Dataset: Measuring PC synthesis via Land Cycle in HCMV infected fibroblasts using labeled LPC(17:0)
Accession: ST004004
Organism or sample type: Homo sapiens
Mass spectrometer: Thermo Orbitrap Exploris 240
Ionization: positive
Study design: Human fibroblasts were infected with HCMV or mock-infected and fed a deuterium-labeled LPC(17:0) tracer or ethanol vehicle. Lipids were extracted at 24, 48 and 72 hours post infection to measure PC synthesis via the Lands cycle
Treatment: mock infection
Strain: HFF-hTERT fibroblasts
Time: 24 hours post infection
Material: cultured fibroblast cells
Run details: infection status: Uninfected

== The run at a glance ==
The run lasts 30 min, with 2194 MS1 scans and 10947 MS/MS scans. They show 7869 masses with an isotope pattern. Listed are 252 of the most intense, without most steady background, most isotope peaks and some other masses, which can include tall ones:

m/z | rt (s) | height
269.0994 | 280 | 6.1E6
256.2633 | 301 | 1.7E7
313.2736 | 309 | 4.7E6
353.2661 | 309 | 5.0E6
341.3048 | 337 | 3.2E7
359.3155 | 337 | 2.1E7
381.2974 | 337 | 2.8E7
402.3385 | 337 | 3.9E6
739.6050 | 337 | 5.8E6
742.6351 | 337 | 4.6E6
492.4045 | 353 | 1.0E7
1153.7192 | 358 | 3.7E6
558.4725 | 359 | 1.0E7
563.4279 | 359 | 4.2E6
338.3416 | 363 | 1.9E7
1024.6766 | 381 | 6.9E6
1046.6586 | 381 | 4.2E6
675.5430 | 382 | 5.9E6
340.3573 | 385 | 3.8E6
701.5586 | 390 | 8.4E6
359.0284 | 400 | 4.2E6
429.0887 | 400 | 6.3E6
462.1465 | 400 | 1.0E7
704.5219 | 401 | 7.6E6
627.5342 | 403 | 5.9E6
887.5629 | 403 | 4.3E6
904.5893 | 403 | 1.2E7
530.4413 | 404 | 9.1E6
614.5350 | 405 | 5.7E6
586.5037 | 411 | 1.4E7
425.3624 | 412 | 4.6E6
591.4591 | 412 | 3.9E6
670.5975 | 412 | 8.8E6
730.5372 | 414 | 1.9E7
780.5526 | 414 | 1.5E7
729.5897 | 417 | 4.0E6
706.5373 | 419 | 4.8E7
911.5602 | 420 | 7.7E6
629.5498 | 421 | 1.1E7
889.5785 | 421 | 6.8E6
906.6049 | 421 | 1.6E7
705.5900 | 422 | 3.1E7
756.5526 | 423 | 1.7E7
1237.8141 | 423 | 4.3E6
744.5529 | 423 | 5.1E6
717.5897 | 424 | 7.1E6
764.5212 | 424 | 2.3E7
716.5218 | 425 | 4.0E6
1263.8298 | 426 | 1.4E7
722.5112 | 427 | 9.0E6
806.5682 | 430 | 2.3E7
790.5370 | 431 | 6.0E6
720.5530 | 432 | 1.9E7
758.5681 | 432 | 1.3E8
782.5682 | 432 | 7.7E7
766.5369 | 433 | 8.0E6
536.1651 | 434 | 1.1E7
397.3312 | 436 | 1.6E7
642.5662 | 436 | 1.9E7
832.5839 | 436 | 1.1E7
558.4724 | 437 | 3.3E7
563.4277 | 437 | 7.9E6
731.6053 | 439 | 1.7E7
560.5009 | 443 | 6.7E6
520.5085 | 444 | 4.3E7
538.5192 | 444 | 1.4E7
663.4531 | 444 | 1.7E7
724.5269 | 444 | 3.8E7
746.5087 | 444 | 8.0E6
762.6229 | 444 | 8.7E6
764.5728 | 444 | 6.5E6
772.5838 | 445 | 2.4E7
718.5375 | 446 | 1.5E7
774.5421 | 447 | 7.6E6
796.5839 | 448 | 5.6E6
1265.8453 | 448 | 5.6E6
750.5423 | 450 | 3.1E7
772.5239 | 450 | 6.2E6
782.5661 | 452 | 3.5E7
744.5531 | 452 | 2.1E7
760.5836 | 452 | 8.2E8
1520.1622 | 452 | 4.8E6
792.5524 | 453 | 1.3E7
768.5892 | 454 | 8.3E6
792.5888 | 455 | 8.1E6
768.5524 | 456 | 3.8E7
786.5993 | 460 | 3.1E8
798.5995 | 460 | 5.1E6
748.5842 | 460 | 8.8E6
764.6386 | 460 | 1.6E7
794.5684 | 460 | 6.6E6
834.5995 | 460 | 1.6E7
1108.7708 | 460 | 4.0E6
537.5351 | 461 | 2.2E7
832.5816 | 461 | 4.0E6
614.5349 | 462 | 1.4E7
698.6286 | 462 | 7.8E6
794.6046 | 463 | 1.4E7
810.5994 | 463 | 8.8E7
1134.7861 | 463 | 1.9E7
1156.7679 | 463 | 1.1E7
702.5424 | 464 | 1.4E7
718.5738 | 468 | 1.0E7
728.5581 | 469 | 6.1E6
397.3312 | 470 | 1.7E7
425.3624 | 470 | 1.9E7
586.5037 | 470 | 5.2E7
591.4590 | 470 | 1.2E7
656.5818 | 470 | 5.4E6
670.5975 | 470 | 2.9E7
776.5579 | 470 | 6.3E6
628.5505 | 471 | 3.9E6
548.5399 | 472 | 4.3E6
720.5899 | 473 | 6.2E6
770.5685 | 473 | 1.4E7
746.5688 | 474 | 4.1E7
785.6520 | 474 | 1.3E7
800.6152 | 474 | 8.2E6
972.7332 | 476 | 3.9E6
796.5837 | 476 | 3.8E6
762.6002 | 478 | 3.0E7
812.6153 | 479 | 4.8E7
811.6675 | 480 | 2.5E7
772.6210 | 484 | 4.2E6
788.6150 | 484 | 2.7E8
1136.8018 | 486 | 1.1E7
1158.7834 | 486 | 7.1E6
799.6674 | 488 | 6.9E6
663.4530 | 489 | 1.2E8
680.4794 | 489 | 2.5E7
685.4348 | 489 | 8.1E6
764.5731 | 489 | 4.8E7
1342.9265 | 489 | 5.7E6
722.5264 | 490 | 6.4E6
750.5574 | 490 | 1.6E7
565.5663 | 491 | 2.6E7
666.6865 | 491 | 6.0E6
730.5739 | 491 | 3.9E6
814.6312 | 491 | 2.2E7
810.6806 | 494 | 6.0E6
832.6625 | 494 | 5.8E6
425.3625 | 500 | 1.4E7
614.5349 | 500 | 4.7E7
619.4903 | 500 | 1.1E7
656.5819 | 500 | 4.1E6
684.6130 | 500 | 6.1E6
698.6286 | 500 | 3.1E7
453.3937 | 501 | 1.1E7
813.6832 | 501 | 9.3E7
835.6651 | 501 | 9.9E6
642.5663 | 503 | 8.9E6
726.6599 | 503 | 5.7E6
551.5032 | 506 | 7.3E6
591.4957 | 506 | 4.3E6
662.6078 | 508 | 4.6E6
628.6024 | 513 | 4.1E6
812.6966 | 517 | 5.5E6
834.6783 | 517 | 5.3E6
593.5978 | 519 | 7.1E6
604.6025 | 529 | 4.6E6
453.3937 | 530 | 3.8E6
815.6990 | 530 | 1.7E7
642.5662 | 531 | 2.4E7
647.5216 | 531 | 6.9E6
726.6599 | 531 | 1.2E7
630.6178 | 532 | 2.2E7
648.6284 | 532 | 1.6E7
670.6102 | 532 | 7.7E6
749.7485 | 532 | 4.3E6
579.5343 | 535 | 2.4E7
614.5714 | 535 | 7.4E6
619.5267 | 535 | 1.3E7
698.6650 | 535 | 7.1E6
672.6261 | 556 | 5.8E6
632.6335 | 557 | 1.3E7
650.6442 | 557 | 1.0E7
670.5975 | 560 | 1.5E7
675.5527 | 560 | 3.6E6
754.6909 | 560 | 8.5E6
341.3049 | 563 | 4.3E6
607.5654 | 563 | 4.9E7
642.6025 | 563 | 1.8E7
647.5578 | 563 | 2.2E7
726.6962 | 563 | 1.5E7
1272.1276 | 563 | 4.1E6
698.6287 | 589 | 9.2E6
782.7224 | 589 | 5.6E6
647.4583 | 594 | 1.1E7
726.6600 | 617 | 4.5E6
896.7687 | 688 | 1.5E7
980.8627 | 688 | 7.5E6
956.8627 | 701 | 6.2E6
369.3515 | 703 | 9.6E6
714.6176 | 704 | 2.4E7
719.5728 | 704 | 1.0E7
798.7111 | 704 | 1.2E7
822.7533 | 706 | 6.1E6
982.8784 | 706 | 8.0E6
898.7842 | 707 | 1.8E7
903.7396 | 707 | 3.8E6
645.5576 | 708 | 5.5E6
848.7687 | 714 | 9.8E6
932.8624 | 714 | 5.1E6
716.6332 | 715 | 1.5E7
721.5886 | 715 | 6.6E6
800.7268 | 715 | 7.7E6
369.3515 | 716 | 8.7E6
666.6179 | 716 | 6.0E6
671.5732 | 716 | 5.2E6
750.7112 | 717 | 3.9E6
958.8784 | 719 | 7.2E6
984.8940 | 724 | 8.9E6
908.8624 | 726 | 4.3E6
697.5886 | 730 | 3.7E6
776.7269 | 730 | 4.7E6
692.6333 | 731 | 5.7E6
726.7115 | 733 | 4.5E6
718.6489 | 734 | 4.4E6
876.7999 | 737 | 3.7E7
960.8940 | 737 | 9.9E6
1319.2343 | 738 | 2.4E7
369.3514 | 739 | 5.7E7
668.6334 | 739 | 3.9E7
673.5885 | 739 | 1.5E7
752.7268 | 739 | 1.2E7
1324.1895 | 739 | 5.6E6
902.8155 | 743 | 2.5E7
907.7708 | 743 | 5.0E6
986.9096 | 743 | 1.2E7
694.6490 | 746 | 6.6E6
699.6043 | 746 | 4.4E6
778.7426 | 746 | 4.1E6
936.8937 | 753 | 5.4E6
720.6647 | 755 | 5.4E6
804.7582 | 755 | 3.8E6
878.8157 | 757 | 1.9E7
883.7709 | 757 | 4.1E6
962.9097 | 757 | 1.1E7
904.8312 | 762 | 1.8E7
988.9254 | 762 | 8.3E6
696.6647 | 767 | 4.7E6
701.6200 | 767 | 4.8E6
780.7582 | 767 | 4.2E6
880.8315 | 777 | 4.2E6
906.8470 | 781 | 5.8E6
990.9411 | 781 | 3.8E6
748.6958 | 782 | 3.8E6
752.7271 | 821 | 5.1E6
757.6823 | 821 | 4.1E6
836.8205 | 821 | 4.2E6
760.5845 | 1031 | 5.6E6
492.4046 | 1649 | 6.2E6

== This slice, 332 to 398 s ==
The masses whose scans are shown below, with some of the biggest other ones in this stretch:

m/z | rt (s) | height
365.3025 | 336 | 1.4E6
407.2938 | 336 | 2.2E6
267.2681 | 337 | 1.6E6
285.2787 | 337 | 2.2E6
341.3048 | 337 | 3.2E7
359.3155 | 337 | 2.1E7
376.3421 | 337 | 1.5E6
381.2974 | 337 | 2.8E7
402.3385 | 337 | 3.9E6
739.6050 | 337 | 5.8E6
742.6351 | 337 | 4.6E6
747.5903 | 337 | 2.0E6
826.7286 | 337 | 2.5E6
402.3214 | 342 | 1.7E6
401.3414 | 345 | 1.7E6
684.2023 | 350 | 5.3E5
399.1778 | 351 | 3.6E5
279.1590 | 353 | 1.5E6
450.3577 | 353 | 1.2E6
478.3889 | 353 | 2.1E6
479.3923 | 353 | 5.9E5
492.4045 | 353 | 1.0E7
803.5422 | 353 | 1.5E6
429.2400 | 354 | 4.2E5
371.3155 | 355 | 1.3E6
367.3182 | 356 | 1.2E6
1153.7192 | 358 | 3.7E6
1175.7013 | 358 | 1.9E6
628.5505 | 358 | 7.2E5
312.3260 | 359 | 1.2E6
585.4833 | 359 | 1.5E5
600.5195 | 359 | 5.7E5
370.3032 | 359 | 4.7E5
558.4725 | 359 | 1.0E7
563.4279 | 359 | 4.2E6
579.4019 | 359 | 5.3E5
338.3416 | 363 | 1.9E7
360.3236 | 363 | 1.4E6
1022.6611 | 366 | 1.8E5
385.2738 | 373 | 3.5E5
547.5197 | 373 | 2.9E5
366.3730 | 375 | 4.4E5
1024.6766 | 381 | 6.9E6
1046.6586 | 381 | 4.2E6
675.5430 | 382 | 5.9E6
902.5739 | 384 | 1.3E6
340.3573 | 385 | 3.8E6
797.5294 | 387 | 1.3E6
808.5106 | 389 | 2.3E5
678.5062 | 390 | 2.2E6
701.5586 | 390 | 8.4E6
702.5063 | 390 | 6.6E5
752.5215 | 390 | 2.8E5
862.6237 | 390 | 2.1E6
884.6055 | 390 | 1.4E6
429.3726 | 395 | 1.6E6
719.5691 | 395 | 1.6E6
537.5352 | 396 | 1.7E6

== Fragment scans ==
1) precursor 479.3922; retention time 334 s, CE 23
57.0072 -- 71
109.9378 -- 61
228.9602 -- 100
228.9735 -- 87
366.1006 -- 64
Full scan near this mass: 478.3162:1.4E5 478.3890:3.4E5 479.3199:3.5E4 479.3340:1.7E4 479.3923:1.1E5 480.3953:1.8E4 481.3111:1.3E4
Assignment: Best ion formula, uncertain: C29H52NO4+. The selected precursor is its M+1 isotope peak.

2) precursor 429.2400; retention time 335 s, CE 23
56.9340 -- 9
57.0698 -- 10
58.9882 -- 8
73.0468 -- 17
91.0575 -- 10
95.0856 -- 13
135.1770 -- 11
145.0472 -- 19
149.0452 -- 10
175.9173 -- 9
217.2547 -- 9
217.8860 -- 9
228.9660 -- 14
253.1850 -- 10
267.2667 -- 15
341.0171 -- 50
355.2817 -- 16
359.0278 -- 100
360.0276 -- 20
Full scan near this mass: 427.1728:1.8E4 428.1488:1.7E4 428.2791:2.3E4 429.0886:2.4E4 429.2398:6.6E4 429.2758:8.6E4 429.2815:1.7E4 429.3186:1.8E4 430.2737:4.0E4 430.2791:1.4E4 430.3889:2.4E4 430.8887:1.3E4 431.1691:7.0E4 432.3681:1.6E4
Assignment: Reads as siloxane background ion. (p = 0.95) The spectrum may be mixed.

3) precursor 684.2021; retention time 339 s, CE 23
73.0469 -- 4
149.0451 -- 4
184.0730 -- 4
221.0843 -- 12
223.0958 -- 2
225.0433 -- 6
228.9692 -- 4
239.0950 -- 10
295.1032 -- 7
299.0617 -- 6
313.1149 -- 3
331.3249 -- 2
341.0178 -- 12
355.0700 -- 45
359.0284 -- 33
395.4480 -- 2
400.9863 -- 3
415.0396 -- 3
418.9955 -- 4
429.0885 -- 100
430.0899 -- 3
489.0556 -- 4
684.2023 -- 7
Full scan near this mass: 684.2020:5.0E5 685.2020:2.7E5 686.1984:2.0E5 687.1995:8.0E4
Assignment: Reads as siloxane background ion. (p = 0.95)

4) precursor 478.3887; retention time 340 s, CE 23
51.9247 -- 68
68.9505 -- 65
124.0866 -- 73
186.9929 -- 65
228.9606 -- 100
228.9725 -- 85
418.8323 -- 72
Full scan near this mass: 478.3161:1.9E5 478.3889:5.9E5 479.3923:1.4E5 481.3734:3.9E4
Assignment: Best ion formula, uncertain: C29H52NO4+. This scan alone may not settle the call. Some main peaks are unassigned, so the spectrum may be mixed.

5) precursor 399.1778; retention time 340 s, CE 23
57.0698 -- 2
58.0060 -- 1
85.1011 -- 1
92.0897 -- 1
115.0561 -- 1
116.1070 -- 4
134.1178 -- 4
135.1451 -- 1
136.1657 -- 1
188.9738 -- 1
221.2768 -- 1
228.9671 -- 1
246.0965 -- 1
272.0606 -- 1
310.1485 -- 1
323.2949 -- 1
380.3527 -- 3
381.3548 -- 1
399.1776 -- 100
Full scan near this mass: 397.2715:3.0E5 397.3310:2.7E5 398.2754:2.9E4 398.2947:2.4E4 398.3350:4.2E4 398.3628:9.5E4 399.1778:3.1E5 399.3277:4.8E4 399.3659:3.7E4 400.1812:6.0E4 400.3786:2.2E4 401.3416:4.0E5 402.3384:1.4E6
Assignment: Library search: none. Formula: undetermined.

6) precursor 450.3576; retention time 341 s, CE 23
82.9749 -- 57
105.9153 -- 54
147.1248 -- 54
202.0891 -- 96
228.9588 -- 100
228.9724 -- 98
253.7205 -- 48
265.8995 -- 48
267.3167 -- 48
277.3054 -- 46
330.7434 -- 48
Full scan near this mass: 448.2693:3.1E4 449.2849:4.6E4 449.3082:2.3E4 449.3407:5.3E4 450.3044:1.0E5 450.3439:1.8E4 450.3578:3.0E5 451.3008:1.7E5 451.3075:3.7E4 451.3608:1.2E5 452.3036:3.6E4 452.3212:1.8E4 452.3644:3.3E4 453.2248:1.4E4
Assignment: Best ion formula, uncertain: C27H48NO4+. This scan alone may not settle the call.

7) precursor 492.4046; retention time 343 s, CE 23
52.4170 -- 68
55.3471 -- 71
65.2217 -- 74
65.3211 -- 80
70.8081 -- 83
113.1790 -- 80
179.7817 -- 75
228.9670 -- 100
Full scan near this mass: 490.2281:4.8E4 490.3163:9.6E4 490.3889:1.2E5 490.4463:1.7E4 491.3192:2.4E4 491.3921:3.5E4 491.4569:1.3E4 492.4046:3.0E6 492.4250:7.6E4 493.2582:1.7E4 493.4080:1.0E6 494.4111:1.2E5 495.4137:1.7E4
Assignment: Best ion formula, uncertain: C30H54NO4+. This scan alone may not settle the call. Some main peaks are unassigned, so the spectrum may be mixed.

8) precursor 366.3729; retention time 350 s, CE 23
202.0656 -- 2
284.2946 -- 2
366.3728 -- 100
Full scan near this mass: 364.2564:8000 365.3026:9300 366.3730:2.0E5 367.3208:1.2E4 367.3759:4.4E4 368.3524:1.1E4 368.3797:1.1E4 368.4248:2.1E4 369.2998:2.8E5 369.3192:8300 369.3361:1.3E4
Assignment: A weak lead: FA 24:1 amide, C24H47NO, [M+H]+. This scan alone may not settle the call. (p = 0.59).
Peak assignments:
m/z 366.3728 C24H48NO+ precursor
m/z 284.2946 C18H38NO+

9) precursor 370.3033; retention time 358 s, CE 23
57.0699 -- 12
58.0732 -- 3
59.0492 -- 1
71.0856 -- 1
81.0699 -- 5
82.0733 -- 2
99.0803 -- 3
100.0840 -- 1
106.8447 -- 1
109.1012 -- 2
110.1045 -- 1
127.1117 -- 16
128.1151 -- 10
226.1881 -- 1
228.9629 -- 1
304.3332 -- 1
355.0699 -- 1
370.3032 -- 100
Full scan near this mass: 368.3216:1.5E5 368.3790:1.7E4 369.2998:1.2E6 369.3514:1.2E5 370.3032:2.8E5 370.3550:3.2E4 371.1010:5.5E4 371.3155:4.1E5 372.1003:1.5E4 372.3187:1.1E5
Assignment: Best ion formula, uncertain: C22H41O4+.

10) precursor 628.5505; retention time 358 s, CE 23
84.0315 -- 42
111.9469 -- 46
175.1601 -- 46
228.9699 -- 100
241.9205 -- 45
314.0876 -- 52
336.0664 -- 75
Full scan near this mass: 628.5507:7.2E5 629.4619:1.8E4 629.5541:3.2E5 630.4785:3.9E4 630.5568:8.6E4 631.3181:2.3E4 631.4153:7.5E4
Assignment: Best ion formula, uncertain: C37H74NO6+. This scan alone may not settle the call. Some main peaks are unassigned, so the spectrum may be mixed.

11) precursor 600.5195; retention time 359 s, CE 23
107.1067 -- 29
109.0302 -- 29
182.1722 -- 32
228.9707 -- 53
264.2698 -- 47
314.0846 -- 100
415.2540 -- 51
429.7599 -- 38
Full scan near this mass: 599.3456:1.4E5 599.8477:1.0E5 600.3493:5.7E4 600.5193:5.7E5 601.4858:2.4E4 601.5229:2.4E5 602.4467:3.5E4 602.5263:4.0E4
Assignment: Best ion formula, uncertain: C35H70NO6+. This scan alone may not settle the call. Some main peaks are unassigned, so the spectrum may be mixed.

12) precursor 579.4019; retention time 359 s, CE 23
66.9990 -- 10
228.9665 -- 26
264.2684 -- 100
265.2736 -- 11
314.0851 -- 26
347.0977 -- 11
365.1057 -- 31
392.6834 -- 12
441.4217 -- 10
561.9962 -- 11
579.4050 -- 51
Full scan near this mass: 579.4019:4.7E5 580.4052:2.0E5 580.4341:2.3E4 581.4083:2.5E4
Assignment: Best ion formula, uncertain: C32H60KO6+. This ion alone may not settle the call. Some main peaks are unassigned, so the spectrum may be mixed.

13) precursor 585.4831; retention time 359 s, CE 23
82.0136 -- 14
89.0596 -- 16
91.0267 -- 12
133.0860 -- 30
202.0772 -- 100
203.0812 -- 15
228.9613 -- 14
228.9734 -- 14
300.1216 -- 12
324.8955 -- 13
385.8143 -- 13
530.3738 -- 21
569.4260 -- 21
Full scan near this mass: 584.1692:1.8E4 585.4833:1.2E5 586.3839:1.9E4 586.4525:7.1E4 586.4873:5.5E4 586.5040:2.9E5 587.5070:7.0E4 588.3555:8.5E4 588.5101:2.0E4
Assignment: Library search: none. Formula: undetermined.

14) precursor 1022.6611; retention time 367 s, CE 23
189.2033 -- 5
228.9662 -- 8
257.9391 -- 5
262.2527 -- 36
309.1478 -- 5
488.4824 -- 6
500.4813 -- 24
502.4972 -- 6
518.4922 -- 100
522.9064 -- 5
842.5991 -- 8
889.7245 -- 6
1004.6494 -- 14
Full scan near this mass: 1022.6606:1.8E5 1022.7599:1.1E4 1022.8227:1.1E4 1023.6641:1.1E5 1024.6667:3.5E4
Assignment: [M+H]+ of C52H95NO18; a weak lead is CCCCCCCCCC=CCCC=CC(O)C(COC1OC(CO)C(OC2OC(CO)C(OC3OC(CO)C(O)C(O)C3O)C(O)C2O)C(O)C1O)NC(=O)CCCCCCCCCCCCCCC or something close to it. (p = 0.52).
Peak assignments:
m/z 1004.6494 C52H94NO17+
m/z 842.5991 C46H84NO12+
m/z 518.4922 C34H64NO2+
m/z 502.4972 C34H64NO+
m/z 500.4813 C34H62NO+
m/z 488.4824 C33H62NO+
m/z 309.1478 C20H21O3+
m/z 262.2527 C18H32N+
Candidates for C52H95NO18 [M+H]+, with the chance of each:
CCCCCCCCCC=CCCC=CC(O)C(COC1OC(CO)C(OC2OC(CO)C(OC3OC(CO)C(O)C(O)C3O)C(O)C2O)C(O)C1O)NC(=O)CCCCCCCCCCCCCCC, p=0.31
CCCCCCCCCCCCCCCCCCCCCCCC=CCCC=CC(O)C(COC1OC(CO)C(OC2OC(CO)C(OC3OC(CO)C(O)C(O)C3O)C(O)C2O)C(O)C1O)NC(C)=O, p=0.05
CCCCCCCCCCCCCCCCCCCCCCC=CCCC=CC(O)C(COC1OC(CO)C(OC2OC(CO)C(OC3OC(CO)C(O)C(O)C3O)C(O)C2O)C(O)C1O)NC(=O)CC, p=0.04
other, p=0.60

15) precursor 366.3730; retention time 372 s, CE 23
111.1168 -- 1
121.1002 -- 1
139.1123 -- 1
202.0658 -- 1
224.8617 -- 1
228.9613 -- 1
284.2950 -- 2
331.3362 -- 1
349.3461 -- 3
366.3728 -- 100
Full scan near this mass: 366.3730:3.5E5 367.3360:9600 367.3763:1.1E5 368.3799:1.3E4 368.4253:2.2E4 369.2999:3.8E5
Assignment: The ion is C24H48NO+. (p = 0.91).
Peak assignments:
m/z 366.3728 C24H48NO+ precursor
m/z 349.3461 C24H45O+
m/z 331.3362 C24H43+
m/z 284.2950 C18H38NO+
m/z 139.1123 C9H15O+
m/z 121.1002 C9H13+
m/z 111.1168 C8H15+

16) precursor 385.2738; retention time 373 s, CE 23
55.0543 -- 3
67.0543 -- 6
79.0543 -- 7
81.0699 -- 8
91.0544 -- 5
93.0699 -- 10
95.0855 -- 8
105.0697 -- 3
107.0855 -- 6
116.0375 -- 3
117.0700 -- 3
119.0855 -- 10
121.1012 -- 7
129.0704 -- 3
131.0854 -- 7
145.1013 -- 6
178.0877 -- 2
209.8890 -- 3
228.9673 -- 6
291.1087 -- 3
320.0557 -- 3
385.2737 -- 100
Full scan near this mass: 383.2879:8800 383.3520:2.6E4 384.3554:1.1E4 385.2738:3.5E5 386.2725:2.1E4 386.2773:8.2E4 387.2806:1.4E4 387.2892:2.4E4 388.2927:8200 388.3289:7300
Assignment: The ion is C25H37O3+. (p = 1.00).
Peak assignments:
m/z 385.2737 C25H37O3+ precursor
m/z 145.1013 C11H13+
m/z 131.0854 C10H11+
m/z 129.0704 C10H9+
m/z 121.1012 C9H13+
m/z 119.0855 C9H11+
m/z 117.0700 C9H9+
m/z 107.0855 C8H11+
m/z 105.0697 C8H9+
m/z 95.0855 C7H11+
m/z 93.0699 C7H9+
m/z 91.0544 C7H7+
m/z 81.0699 C6H9+
m/z 79.0543 C6H7+
m/z 67.0543 C5H7+
m/z 55.0543 C4H7+

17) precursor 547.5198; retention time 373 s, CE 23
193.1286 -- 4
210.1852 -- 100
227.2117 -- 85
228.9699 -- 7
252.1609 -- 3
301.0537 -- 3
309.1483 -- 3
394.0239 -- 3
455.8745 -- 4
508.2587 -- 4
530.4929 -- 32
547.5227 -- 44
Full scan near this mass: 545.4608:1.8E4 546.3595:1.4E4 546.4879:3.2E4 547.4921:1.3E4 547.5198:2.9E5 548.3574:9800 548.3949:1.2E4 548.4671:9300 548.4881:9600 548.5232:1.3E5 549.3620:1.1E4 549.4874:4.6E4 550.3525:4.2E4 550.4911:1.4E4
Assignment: Formula only (level 4): ion C35H67N2O2+; adduct uncertain.
Peak assignments:
m/z 547.5227 C35H67N2O2+ precursor
m/z 530.4929 C35H64NO2+
m/z 227.2117 C13H27N2O+
m/z 210.1852 C13H24NO+

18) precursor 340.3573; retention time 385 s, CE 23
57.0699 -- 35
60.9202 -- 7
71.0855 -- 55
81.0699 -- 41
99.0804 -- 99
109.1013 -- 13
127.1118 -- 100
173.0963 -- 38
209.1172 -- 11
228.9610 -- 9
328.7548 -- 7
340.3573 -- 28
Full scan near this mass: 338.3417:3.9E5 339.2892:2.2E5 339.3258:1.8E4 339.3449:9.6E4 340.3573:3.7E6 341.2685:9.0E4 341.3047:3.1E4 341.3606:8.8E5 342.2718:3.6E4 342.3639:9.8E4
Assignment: Best ion formula, uncertain: C22H46NO+. (p = 0.85).
Peak assignments:
m/z 340.3573 C22H46NO+ precursor
m/z 127.1118 C8H15O+
m/z 109.1013 C8H13+
m/z 99.0804 C6H11O+
m/z 81.0699 C6H9+
m/z 71.0855 C5H11+
m/z 57.0699 C4H9+

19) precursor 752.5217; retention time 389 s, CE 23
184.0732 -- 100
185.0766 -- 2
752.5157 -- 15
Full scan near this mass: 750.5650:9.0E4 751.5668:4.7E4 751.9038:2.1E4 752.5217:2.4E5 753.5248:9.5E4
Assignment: [M+H]+ of PC 34:5, C42H74NO8P (rule-based lipid annotation). Only the total of carbons and double bonds is known.
Peak assignments:
m/z 752.5157 C42H75NO8P+ precursor
m/z 184.0732 C5H15NO4P+

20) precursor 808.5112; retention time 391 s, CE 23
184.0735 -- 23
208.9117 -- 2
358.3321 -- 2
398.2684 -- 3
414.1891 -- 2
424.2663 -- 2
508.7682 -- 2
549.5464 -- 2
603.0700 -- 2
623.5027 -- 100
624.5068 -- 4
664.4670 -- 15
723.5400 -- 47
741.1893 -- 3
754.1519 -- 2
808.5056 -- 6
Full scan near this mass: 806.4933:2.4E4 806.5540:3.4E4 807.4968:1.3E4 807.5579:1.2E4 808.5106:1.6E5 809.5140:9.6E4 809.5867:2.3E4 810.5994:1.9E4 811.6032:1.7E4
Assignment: Level 3: PS 38:6 | C44H74NO10P | [M+H]+.

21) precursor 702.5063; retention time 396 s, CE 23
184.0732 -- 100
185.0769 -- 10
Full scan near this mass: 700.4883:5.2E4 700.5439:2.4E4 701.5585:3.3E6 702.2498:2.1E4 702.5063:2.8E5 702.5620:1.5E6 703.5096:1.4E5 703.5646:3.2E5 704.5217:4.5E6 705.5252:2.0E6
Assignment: Lipid PC 30:2 (C38H72NO8P, [M+H]+); chains and positions are not fixed. (p = 0.95).
Peak assignments:
m/z 184.0732 C5H15NO4P+

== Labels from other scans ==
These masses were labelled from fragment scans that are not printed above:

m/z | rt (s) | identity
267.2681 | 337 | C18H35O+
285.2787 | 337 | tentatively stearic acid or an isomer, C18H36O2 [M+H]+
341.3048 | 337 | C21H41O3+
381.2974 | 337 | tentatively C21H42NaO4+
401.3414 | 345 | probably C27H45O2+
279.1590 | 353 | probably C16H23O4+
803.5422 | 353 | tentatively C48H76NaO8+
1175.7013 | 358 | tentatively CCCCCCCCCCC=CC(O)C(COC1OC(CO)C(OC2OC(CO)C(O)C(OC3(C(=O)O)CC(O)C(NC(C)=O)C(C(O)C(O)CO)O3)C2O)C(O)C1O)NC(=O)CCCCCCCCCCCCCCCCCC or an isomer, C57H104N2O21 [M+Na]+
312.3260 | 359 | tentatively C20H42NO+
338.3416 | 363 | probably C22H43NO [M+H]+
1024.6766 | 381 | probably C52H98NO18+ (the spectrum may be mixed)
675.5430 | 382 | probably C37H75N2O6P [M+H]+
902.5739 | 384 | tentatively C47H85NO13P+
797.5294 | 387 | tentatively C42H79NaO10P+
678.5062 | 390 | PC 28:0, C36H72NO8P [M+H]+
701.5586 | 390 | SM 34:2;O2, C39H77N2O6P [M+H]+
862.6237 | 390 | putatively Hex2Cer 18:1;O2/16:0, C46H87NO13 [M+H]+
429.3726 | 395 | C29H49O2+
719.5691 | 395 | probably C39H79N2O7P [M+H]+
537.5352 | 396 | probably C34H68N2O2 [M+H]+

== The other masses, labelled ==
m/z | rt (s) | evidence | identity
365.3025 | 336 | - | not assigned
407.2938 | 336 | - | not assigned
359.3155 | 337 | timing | probably [M+H]+ of the molecule that gives 381.2974 (tentatively C21H42O4)
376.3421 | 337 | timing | probably [M+NH4]+ of the molecule that gives 381.2974 (tentatively C21H42O4)
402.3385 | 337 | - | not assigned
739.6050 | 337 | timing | probably [2M+Na]+ of the molecule that gives 381.2974 (tentatively C21H42O4)
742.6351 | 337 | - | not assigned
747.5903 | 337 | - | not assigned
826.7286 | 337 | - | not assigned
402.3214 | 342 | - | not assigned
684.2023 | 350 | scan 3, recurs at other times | probably a siloxane background ion (perhaps background, or a peak's tail)
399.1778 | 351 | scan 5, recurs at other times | not assigned (perhaps background, or a peak's tail)
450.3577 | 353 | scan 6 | tentatively C27H48NO4+
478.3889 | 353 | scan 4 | tentatively C29H52NO4+ (the spectrum may be mixed)
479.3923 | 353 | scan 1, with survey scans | probably an isotope peak of 478.3889
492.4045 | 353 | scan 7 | tentatively C30H54NO4+ (the spectrum may be mixed)
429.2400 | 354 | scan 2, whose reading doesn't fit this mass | not assigned
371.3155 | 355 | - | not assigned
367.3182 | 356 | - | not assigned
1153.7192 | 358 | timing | probably [M+H]+ of the molecule that gives 1175.7013 (C57H104N2O21)
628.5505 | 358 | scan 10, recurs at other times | tentatively C37H74NO6+ (the spectrum may be mixed) (perhaps background, or a peak's tail)
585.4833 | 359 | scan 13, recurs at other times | not assigned (perhaps background, or a peak's tail)
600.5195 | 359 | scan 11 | tentatively C35H70NO6+ (the spectrum may be mixed)
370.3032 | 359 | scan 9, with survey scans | probably an isotope peak of 369.2998
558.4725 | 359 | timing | probably [M+NH4]+ of the molecule that gives 579.4019 (tentatively C32H60O6)
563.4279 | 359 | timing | probably [M+Na]+ of the molecule that gives 579.4019 (tentatively C32H60O6)
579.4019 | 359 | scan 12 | tentatively C32H60KO6+ (the spectrum may be mixed), which with 563.4279 and 558.4725 fits [M+K]+ of C32H60O6
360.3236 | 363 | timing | probably [M+Na]+ of the molecule that gives 338.3416 (C22H43NO)
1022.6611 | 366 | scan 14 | tentatively CCCCCCCCCC=CCCC=CC(O)C(COC1OC(CO)C(OC2OC(CO)C(OC3OC(CO)C(O)C(O)C3O)C(O)C2O)C(O)C1O)NC(=O)CCCCCCCCCCCCCCC or an isomer, C52H95NO18 [M+H]+
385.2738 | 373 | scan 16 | C25H37O3+
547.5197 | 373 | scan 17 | C35H67N2O2+
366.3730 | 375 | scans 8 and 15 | tentatively FA 24:1 amide, C24H47NO [M+H]+, usually a lab contaminant
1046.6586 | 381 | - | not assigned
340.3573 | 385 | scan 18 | tentatively C22H46NO+
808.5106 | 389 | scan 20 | PS 38:6, C44H74NO10P [M+H]+
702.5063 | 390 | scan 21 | PC 30:2, C38H72NO8P [M+H]+
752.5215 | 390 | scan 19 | PC 34:5, C42H74NO8P [M+H]+
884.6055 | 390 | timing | probably [M+Na]+ of the molecule that gives 862.6237 (putatively Hex2Cer 18:1;O2/16:0)

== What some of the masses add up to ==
- At 337 s, 4 masses probably come from one molecule, C21H42O4: 381.2974 [M+Na]+, 359.3155 [M+H]+, 376.3421 [M+NH4]+ and 739.6050 [2M+Na]+.
- At 358 s, 2 masses probably come from one molecule, tentatively CCCCCCCCCCC=CC(O)C(COC1OC(CO)C(OC2OC(CO)C(O)C(OC3(C(=O)O)CC(O)C(NC(C)=O)C(C(O)C(O)CO)O3)C2O)C(O)C1O)NC(=O)CCCCCCCCCCCCCCCCCC or an isomer (C57H104N2O21): 1175.7013 [M+Na]+ and 1153.7192 [M+H]+.
- At 359 s, 3 masses probably come from one molecule, C32H60O6: 579.4019 [M+K]+, 563.4279 [M+Na]+ and 558.4725 [M+NH4]+.
- At 363 s, 2 masses probably come from one molecule, C22H43NO: 338.3416 [M+H]+ and 360.3236 [M+Na]+.
- At 390 s, 2 masses probably come from one molecule, putatively Hex2Cer 18:1;O2/16:0 (C46H87NO13): 862.6237 [M+H]+ and 884.6055 [M+Na]+.